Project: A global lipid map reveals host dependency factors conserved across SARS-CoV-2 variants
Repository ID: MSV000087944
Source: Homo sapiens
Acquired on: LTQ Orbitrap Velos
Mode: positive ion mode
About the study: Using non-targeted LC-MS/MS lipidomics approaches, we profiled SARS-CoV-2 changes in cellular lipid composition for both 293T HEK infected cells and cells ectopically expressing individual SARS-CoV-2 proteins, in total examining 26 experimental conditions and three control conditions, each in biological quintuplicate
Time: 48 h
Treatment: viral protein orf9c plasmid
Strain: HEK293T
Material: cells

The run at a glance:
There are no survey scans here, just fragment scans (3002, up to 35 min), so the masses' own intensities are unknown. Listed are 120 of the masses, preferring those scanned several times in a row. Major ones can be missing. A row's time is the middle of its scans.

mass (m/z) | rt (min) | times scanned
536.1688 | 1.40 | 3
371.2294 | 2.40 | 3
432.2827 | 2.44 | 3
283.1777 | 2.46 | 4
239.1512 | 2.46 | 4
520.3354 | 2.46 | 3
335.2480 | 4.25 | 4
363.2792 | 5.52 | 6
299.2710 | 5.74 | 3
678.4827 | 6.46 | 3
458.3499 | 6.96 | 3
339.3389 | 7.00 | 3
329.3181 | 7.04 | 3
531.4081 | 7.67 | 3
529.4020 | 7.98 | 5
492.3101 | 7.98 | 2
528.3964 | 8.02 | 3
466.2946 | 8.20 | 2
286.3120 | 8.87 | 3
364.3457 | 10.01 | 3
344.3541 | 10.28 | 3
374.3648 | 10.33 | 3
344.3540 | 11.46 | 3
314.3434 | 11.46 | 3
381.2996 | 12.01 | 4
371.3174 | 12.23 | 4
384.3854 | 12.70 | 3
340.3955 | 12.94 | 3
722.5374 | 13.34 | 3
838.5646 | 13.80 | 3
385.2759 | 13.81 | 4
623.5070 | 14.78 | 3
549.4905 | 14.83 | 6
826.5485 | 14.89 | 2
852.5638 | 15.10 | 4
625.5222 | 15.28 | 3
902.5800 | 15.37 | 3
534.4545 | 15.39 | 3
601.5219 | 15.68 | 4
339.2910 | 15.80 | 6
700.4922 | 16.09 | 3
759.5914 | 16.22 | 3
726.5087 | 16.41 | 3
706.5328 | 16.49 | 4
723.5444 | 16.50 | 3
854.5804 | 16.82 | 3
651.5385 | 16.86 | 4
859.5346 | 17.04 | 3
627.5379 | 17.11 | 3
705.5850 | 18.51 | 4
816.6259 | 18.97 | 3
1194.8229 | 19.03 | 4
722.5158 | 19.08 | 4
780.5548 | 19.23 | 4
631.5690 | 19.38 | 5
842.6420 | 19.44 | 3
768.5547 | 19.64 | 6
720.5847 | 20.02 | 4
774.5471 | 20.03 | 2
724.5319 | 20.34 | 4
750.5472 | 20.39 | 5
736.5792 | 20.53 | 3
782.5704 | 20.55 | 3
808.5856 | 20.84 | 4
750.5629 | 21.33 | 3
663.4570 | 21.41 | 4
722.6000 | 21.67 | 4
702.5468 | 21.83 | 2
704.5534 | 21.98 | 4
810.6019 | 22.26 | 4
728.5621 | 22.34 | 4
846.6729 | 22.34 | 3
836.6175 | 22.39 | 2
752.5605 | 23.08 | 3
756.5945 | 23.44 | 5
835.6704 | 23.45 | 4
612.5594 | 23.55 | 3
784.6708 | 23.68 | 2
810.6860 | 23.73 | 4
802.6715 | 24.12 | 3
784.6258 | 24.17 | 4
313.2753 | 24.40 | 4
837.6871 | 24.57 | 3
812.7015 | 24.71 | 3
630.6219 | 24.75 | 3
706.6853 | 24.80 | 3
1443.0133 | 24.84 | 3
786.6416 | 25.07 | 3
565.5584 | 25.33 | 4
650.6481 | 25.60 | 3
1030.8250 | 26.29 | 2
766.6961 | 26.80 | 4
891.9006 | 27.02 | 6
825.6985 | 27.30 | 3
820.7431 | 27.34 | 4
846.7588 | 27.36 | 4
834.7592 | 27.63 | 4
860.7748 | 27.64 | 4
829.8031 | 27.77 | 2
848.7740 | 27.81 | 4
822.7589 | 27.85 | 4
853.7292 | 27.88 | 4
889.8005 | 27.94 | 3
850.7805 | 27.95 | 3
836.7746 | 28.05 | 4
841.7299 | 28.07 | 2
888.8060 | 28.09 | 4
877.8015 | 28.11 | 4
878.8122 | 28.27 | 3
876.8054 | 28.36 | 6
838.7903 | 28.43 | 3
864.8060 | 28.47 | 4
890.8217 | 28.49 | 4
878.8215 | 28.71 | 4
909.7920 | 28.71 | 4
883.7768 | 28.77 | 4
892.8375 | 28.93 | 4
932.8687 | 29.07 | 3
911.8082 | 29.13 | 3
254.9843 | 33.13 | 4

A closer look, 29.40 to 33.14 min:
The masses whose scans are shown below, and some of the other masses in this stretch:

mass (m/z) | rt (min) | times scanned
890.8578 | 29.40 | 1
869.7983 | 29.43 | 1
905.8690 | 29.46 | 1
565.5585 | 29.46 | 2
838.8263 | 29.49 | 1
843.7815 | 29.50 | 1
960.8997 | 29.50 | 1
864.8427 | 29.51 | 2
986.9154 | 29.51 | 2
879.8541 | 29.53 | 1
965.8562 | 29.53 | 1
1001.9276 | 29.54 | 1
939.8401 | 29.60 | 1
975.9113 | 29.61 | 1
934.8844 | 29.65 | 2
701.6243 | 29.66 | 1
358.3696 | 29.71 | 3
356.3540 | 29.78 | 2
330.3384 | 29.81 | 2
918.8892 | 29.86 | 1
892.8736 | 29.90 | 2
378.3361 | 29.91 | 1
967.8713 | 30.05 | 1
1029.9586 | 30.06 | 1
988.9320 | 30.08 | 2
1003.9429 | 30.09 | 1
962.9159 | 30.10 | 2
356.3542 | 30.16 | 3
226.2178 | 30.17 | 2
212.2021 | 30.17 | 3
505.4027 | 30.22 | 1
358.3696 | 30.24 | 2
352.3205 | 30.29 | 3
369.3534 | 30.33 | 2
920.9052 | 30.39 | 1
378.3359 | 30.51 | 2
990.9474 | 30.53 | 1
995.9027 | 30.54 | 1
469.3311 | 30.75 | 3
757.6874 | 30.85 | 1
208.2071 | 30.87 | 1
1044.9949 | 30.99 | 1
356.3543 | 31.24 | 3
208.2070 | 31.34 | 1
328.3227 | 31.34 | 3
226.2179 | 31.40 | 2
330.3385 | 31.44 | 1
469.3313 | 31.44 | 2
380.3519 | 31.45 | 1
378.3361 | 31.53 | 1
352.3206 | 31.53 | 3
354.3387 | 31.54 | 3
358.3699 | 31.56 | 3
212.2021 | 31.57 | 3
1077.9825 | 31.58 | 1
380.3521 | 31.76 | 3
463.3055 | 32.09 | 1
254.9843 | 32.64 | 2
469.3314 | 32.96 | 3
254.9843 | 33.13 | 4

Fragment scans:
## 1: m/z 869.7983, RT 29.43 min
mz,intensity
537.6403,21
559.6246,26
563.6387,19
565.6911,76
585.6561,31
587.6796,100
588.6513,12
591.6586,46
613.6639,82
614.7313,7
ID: Ion formula probably C55H106NaO5+. Another ion of the same compound would help confirm this.

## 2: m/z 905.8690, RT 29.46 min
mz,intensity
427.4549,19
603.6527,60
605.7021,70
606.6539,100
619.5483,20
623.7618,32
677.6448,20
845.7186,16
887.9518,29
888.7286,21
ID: Ion formula probably C57H113N2O5+. Another ion of the same compound would help confirm this.

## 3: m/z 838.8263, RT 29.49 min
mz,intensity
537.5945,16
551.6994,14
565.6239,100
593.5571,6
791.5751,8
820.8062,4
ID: Ion formula probably C53H108NO5+. This scan alone may not settle the call.

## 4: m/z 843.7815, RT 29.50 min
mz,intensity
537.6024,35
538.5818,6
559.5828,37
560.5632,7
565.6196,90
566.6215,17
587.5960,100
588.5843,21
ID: Ion formula probably C53H104NaO5+. Another ion of the same compound would help confirm this.

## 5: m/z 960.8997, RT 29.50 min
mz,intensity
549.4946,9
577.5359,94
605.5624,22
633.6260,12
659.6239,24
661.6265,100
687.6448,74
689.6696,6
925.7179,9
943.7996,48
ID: Ion formula probably C61H118NO6+.

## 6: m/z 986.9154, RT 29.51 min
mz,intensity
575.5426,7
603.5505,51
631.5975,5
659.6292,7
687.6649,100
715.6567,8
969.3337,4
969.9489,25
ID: Ion formula C63H120NO6+; adduct and structure open. This scan alone may not settle the call.

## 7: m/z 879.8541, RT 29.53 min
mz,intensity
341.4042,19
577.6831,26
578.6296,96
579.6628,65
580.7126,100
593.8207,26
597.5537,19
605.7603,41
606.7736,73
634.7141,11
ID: Ion formula probably C55H111N2O5+. Another ion of the same compound would help confirm this.

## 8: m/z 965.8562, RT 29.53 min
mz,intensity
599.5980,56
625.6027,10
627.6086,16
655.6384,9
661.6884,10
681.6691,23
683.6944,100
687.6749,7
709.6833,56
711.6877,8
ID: Ion formula probably C61H114NaO6+. This scan alone may not settle the call.

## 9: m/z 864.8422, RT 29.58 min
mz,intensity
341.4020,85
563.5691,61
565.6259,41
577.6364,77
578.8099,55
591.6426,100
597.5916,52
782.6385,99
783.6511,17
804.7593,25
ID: Ion formula probably C55H110NO5+.

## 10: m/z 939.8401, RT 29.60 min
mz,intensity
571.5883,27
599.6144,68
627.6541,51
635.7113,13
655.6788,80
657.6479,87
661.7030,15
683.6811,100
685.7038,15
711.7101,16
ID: Ion formula probably C61H111O6+. This scan alone may not settle the call.

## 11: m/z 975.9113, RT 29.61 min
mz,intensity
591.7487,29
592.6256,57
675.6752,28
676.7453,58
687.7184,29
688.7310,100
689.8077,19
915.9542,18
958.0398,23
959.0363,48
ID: Ion formula probably C61H119N2O6+. Another ion of the same compound would help confirm this.

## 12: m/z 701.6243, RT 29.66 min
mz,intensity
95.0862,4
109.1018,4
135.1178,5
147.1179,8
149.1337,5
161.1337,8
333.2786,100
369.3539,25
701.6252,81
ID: A weak lead: CE 20:1, C47H82O2, [M+Na]+. Estimated probability 0.58.
Peaks: 701.6252 precursor; 369.3539 C27H45+; 333.2786 C20H38NaO2+; 161.1337 C12H17+; 149.1337 C11H17+; 147.1179 C11H15+; 135.1178 C10H15+; 109.1018 C8H13+; 95.0862 C7H11+

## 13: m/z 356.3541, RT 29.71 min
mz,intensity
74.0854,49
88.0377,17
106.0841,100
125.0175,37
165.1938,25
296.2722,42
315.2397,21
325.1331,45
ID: Ion formula probably C22H46NO2+. Some main peaks are unassigned, so the spectrum may be mixed.

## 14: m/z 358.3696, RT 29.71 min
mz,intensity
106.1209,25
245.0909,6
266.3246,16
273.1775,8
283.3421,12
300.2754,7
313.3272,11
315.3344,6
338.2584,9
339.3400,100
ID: Ion formula probably C22H48NO2+.

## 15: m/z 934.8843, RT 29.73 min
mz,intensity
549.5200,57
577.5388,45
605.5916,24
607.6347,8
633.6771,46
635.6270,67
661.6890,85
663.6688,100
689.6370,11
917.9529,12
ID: Ion C59H116NO6+, likely [M+NH4]+ of C59H112O6; structure open.

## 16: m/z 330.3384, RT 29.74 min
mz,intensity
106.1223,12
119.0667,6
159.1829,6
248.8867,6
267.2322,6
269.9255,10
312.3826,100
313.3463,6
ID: Ion formula probably C20H44NO2+. Some main peaks are unassigned, so the spectrum may be mixed.

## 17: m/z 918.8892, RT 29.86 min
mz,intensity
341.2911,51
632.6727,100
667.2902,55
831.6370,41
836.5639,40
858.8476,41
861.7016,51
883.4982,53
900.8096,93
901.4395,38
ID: Ion formula probably C59H116NO5+.

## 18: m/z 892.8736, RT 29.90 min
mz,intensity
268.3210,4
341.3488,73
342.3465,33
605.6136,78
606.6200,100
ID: Ion formula probably C57H114NO5+. This scan alone may not settle the call.

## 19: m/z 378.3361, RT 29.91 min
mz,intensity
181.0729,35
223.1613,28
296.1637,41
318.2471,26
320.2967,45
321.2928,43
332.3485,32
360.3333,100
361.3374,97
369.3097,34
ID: Ion formula C22H45NNaO2+; adduct and structure open. Another ion of the same compound would help confirm this. Some main peaks are unassigned, so the spectrum may be mixed.

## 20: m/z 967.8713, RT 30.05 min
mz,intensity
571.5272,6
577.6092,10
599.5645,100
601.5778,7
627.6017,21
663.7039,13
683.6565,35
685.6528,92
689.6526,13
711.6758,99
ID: Ion formula probably C61H116NaO6+.
Peaks: 663.7039 C45H91O2+; 599.5645 C37H75O5+

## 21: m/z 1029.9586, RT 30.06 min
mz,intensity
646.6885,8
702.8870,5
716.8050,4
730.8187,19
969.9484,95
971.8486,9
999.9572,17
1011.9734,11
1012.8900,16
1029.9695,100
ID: Ion formula probably C65H125N2O6+. Another ion of the same compound would help confirm this. Estimated probability 0.67.
Peaks: 1029.9695 precursor; 969.9484 C64H123NO4+•; 730.8187 C51H104N+; 716.8050 C50H102N+; 646.6885 C44H88NO+

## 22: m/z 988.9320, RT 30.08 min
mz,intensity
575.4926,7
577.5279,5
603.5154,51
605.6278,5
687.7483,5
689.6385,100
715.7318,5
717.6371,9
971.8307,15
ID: Ion formula C63H122NO6+; adduct and structure open.

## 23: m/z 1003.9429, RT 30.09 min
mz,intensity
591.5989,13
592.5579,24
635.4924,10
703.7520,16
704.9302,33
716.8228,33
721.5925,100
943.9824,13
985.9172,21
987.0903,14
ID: Ion formula probably C63H123N2O6+. Another ion of the same compound would help confirm this.

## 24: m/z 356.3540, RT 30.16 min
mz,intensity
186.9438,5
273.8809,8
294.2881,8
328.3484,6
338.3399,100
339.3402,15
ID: Ion formula probably C22H46NO2+.

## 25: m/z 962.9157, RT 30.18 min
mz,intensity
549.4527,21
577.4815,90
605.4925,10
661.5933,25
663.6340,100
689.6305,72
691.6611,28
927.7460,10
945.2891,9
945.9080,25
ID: Ion formula probably C61H120NO6+.

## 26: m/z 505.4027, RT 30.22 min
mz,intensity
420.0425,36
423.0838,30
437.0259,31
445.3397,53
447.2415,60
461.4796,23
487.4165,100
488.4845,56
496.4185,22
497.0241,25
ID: Ion formula probably C30H53N2O4+. This scan alone may not settle the call. Some main peaks are unassigned, so the spectrum may be mixed.

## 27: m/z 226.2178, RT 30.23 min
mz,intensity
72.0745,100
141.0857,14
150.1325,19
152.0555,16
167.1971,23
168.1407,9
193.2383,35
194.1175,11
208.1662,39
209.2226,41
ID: Ion formula probably C14H28NO+. This scan alone may not settle the call. Some main peaks are unassigned, so the spectrum may be mixed.

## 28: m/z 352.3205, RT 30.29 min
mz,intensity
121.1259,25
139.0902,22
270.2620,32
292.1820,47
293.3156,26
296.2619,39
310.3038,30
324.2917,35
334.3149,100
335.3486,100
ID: Ion formula probably C20H43NNaO2+. Another ion of the same compound would help confirm this. Some main peaks are unassigned, so the spectrum may be mixed.

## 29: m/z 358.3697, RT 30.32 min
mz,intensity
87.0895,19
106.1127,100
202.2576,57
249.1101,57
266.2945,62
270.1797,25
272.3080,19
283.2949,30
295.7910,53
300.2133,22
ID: Ion formula probably C22H48NO2+.

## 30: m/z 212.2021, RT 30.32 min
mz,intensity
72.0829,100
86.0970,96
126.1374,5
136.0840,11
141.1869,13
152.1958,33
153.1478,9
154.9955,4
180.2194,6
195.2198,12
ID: Ion formula probably C13H26NO+. Some main peaks are unassigned, so the spectrum may be mixed.

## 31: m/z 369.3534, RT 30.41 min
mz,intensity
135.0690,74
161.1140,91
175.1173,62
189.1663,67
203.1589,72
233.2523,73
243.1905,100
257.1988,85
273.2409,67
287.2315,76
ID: Ion formula C27H45+; adduct and structure open. This scan alone may not settle the call. Some main peaks are unassigned, so the spectrum may be mixed.

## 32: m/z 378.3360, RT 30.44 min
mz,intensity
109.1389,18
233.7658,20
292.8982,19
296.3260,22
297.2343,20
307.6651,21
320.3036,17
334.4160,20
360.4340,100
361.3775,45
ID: Ion formula C22H45NNaO2+; adduct and structure open. Another ion of the same compound would help confirm this. Some main peaks are unassigned, so the spectrum may be mixed.

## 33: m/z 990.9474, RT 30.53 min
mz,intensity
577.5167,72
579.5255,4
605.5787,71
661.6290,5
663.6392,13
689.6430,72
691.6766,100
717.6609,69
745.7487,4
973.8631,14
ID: Ion formula C63H124NO6+; adduct and structure open.

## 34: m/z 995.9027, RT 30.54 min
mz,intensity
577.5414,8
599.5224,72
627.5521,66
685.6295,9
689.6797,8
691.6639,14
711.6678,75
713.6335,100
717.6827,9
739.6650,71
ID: Ion formula probably C65H119O6+. This scan alone may not settle the call.

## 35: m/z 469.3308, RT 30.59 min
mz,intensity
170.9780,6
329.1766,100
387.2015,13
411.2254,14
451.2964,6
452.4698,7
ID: Ion formula probably C28H46NaO4+. This scan alone may not settle the call. Some main peaks are unassigned, so the spectrum may be mixed.

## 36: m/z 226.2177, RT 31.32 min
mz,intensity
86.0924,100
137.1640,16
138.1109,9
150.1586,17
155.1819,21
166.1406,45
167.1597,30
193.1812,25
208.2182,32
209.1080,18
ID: Ion formula probably C14H28NO+. This scan alone may not settle the call. Some main peaks are unassigned, so the spectrum may be mixed.

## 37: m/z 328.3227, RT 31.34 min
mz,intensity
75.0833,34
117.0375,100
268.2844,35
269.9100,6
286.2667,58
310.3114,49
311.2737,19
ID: Ion formula C20H42NO2+; adduct and structure open. Some main peaks are unassigned, so the spectrum may be mixed.

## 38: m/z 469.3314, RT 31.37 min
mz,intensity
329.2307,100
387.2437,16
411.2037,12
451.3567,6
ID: Ion formula probably C28H46NaO4+. This scan alone may not settle the call. Some main peaks are unassigned, so the spectrum may be mixed.

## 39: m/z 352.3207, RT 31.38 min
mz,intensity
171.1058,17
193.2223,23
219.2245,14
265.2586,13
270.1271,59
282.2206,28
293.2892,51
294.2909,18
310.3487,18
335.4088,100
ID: Ion formula probably C20H43NNaO2+. Another ion of the same compound would help confirm this. Some main peaks are unassigned, so the spectrum may be mixed.

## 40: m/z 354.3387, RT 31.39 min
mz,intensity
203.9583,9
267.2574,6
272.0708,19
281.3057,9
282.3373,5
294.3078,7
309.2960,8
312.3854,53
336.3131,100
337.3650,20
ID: Ion formula probably C22H44NO2+. Some main peaks are unassigned, so the spectrum may be mixed.

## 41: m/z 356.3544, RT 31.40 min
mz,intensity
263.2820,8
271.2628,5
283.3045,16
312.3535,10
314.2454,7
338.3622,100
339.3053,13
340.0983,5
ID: Ion formula probably C22H46NO2+. Some main peaks are unassigned, so the spectrum may be mixed.

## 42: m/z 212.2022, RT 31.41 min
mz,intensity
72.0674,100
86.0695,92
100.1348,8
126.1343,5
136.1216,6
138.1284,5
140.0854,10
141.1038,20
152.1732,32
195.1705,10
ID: Ion formula probably C13H26NO+. This scan alone may not settle the call. Some main peaks are unassigned, so the spectrum may be mixed.

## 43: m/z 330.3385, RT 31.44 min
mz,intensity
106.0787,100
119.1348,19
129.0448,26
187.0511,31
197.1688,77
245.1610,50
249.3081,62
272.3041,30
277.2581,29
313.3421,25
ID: Ion formula C20H44NO2+; adduct and structure open. Some main peaks are unassigned, so the spectrum may be mixed.

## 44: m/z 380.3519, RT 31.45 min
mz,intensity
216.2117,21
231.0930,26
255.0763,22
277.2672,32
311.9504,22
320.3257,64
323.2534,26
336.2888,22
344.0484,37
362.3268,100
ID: Ion formula C22H47NNaO2+; adduct and structure open. Another ion of the same compound would help confirm this. Some main peaks are unassigned, so the spectrum may be mixed.

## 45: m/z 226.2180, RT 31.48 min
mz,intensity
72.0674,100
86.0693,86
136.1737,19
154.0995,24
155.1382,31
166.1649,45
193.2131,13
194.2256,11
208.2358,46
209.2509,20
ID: Ion formula probably C14H28NO+. This scan alone may not settle the call. Some main peaks are unassigned, so the spectrum may be mixed.

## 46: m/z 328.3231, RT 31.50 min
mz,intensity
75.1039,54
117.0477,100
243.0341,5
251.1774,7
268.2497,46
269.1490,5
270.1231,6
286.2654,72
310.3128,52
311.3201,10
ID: Ion formula probably C20H42NO2+. Some main peaks are unassigned, so the spectrum may be mixed.

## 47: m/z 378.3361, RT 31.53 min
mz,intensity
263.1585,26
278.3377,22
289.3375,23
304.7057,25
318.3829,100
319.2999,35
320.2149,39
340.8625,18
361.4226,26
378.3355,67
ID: Ion formula C22H45NNaO2+; adduct and structure open. Another ion of the same compound would help confirm this. Some main peaks are unassigned, so the spectrum may be mixed.

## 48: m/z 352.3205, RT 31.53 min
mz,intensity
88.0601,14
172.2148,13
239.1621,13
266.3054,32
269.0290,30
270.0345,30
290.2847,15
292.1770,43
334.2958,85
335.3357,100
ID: Ion formula probably C20H43NNaO2+. Another ion of the same compound would help confirm this. Some main peaks are unassigned, so the spectrum may be mixed.

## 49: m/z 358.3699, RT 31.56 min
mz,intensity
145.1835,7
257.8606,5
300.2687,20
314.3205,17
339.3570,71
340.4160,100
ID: Ion formula probably C22H48NO2+.

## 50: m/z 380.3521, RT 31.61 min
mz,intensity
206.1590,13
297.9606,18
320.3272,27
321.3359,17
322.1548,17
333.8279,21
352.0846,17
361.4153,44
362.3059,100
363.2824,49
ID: Ion formula probably C22H47NNaO2+. Another ion of the same compound would help confirm this.

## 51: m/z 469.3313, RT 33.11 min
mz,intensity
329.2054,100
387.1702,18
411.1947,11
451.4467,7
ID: Ion formula probably C28H46NaO4+. This scan alone may not settle the call. Some main peaks are unassigned, so the spectrum may be mixed.

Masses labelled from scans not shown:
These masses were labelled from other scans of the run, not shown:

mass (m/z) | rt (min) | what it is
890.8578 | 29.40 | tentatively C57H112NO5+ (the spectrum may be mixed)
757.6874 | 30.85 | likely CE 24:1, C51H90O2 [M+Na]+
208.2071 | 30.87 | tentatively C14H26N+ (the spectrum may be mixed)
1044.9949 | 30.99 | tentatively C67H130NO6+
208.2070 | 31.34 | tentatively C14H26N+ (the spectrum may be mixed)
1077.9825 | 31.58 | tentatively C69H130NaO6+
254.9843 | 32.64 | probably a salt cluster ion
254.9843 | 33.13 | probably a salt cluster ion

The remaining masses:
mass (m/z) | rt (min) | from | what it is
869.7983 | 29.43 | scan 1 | tentatively C55H106NaO5+
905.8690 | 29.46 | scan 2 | tentatively C57H113N2O5+
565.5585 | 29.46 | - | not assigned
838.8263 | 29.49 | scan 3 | tentatively C53H108NO5+
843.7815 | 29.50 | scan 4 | tentatively C53H104NaO5+
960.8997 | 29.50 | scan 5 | tentatively C61H118NO6+
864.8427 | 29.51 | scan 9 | tentatively C55H110NO5+
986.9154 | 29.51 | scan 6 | probably C63H120NO6+
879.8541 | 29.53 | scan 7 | tentatively C55H111N2O5+
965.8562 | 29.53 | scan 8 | tentatively C61H114NaO6+
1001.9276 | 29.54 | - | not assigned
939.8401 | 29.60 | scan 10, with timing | tentatively C61H111O6+, though it may just be [M+Na]+ of the molecule that gives 934.8844 (C59H112O6)
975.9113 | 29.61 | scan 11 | tentatively C61H119N2O6+
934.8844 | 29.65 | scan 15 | probably C59H112O6 [M+NH4]+
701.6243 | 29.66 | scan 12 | tentatively CE 20:1, C47H82O2 [M+Na]+
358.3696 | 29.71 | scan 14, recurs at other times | tentatively C22H48NO2+ (perhaps background, or a peak's tail)
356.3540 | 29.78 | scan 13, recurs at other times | tentatively C22H46NO2+ (the spectrum may be mixed) (perhaps background, or a peak's tail)
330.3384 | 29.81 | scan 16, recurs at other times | tentatively C20H44NO2+ (the spectrum may be mixed) (perhaps background, or a peak's tail)
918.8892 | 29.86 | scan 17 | tentatively C59H116NO5+
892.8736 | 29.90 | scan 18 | tentatively C57H114NO5+
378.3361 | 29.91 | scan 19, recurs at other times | probably C22H45NNaO2+ (the spectrum may be mixed) (perhaps background, or a peak's tail)
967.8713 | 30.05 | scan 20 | tentatively C61H116NaO6+
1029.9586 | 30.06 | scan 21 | tentatively C65H125N2O6+
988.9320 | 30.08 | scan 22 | probably C63H122NO6+
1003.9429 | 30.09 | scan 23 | tentatively C63H123N2O6+
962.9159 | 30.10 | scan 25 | tentatively C61H120NO6+
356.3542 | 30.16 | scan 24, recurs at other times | tentatively C22H46NO2+ (perhaps background, or a peak's tail)
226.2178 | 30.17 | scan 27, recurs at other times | tentatively C14H28NO+ (the spectrum may be mixed) (perhaps background, or a peak's tail)
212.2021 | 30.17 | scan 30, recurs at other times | tentatively C13H26NO+ (the spectrum may be mixed) (perhaps background, or a peak's tail)
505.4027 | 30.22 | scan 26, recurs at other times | tentatively C30H53N2O4+ (the spectrum may be mixed) (perhaps background, or a peak's tail)
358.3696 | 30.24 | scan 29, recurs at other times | tentatively C22H48NO2+ (perhaps background, or a peak's tail)
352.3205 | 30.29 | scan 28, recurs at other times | tentatively C20H43NNaO2+ (the spectrum may be mixed) (perhaps background, or a peak's tail)
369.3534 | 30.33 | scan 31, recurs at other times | probably C27H45+ (the spectrum may be mixed) (perhaps background, or a peak's tail)
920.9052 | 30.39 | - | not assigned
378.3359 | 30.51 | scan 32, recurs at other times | probably C22H45NNaO2+ (the spectrum may be mixed) (perhaps background, or a peak's tail)
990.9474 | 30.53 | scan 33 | probably C63H124NO6+
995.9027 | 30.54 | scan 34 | tentatively C65H119O6+
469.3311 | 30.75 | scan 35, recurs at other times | tentatively C28H46NaO4+ (the spectrum may be mixed) (perhaps background, or a peak's tail)
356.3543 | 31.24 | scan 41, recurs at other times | tentatively C22H46NO2+ (the spectrum may be mixed) (perhaps background, or a peak's tail)
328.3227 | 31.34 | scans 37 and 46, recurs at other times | probably C20H42NO2+ (the spectrum may be mixed) (perhaps background, or a peak's tail)
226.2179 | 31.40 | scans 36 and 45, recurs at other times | tentatively C14H28NO+ (the spectrum may be mixed) (perhaps background, or a peak's tail)
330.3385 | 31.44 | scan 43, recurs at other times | probably C20H44NO2+ (the spectrum may be mixed) (perhaps background, or a peak's tail)
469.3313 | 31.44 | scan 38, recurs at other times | tentatively C28H46NaO4+ (the spectrum may be mixed) (perhaps background, or a peak's tail)
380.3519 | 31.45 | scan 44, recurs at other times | probably C22H47NNaO2+ (the spectrum may be mixed) (perhaps background, or a peak's tail)
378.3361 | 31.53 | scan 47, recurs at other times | probably C22H45NNaO2+ (the spectrum may be mixed) (perhaps background, or a peak's tail)
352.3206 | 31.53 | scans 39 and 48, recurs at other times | tentatively C20H43NNaO2+ (the spectrum may be mixed) (perhaps background, or a peak's tail)
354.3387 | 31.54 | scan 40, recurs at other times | tentatively C22H44NO2+ (the spectrum may be mixed) (perhaps background, or a peak's tail)
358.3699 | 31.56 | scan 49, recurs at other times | tentatively C22H48NO2+ (perhaps background, or a peak's tail)
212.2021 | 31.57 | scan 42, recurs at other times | tentatively C13H26NO+ (the spectrum may be mixed) (perhaps background, or a peak's tail)
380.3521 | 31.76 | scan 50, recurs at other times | tentatively C22H47NNaO2+ (perhaps background, or a peak's tail)
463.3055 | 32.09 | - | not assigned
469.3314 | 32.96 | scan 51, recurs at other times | tentatively C28H46NaO4+ (the spectrum may be mixed) (perhaps background, or a peak's tail)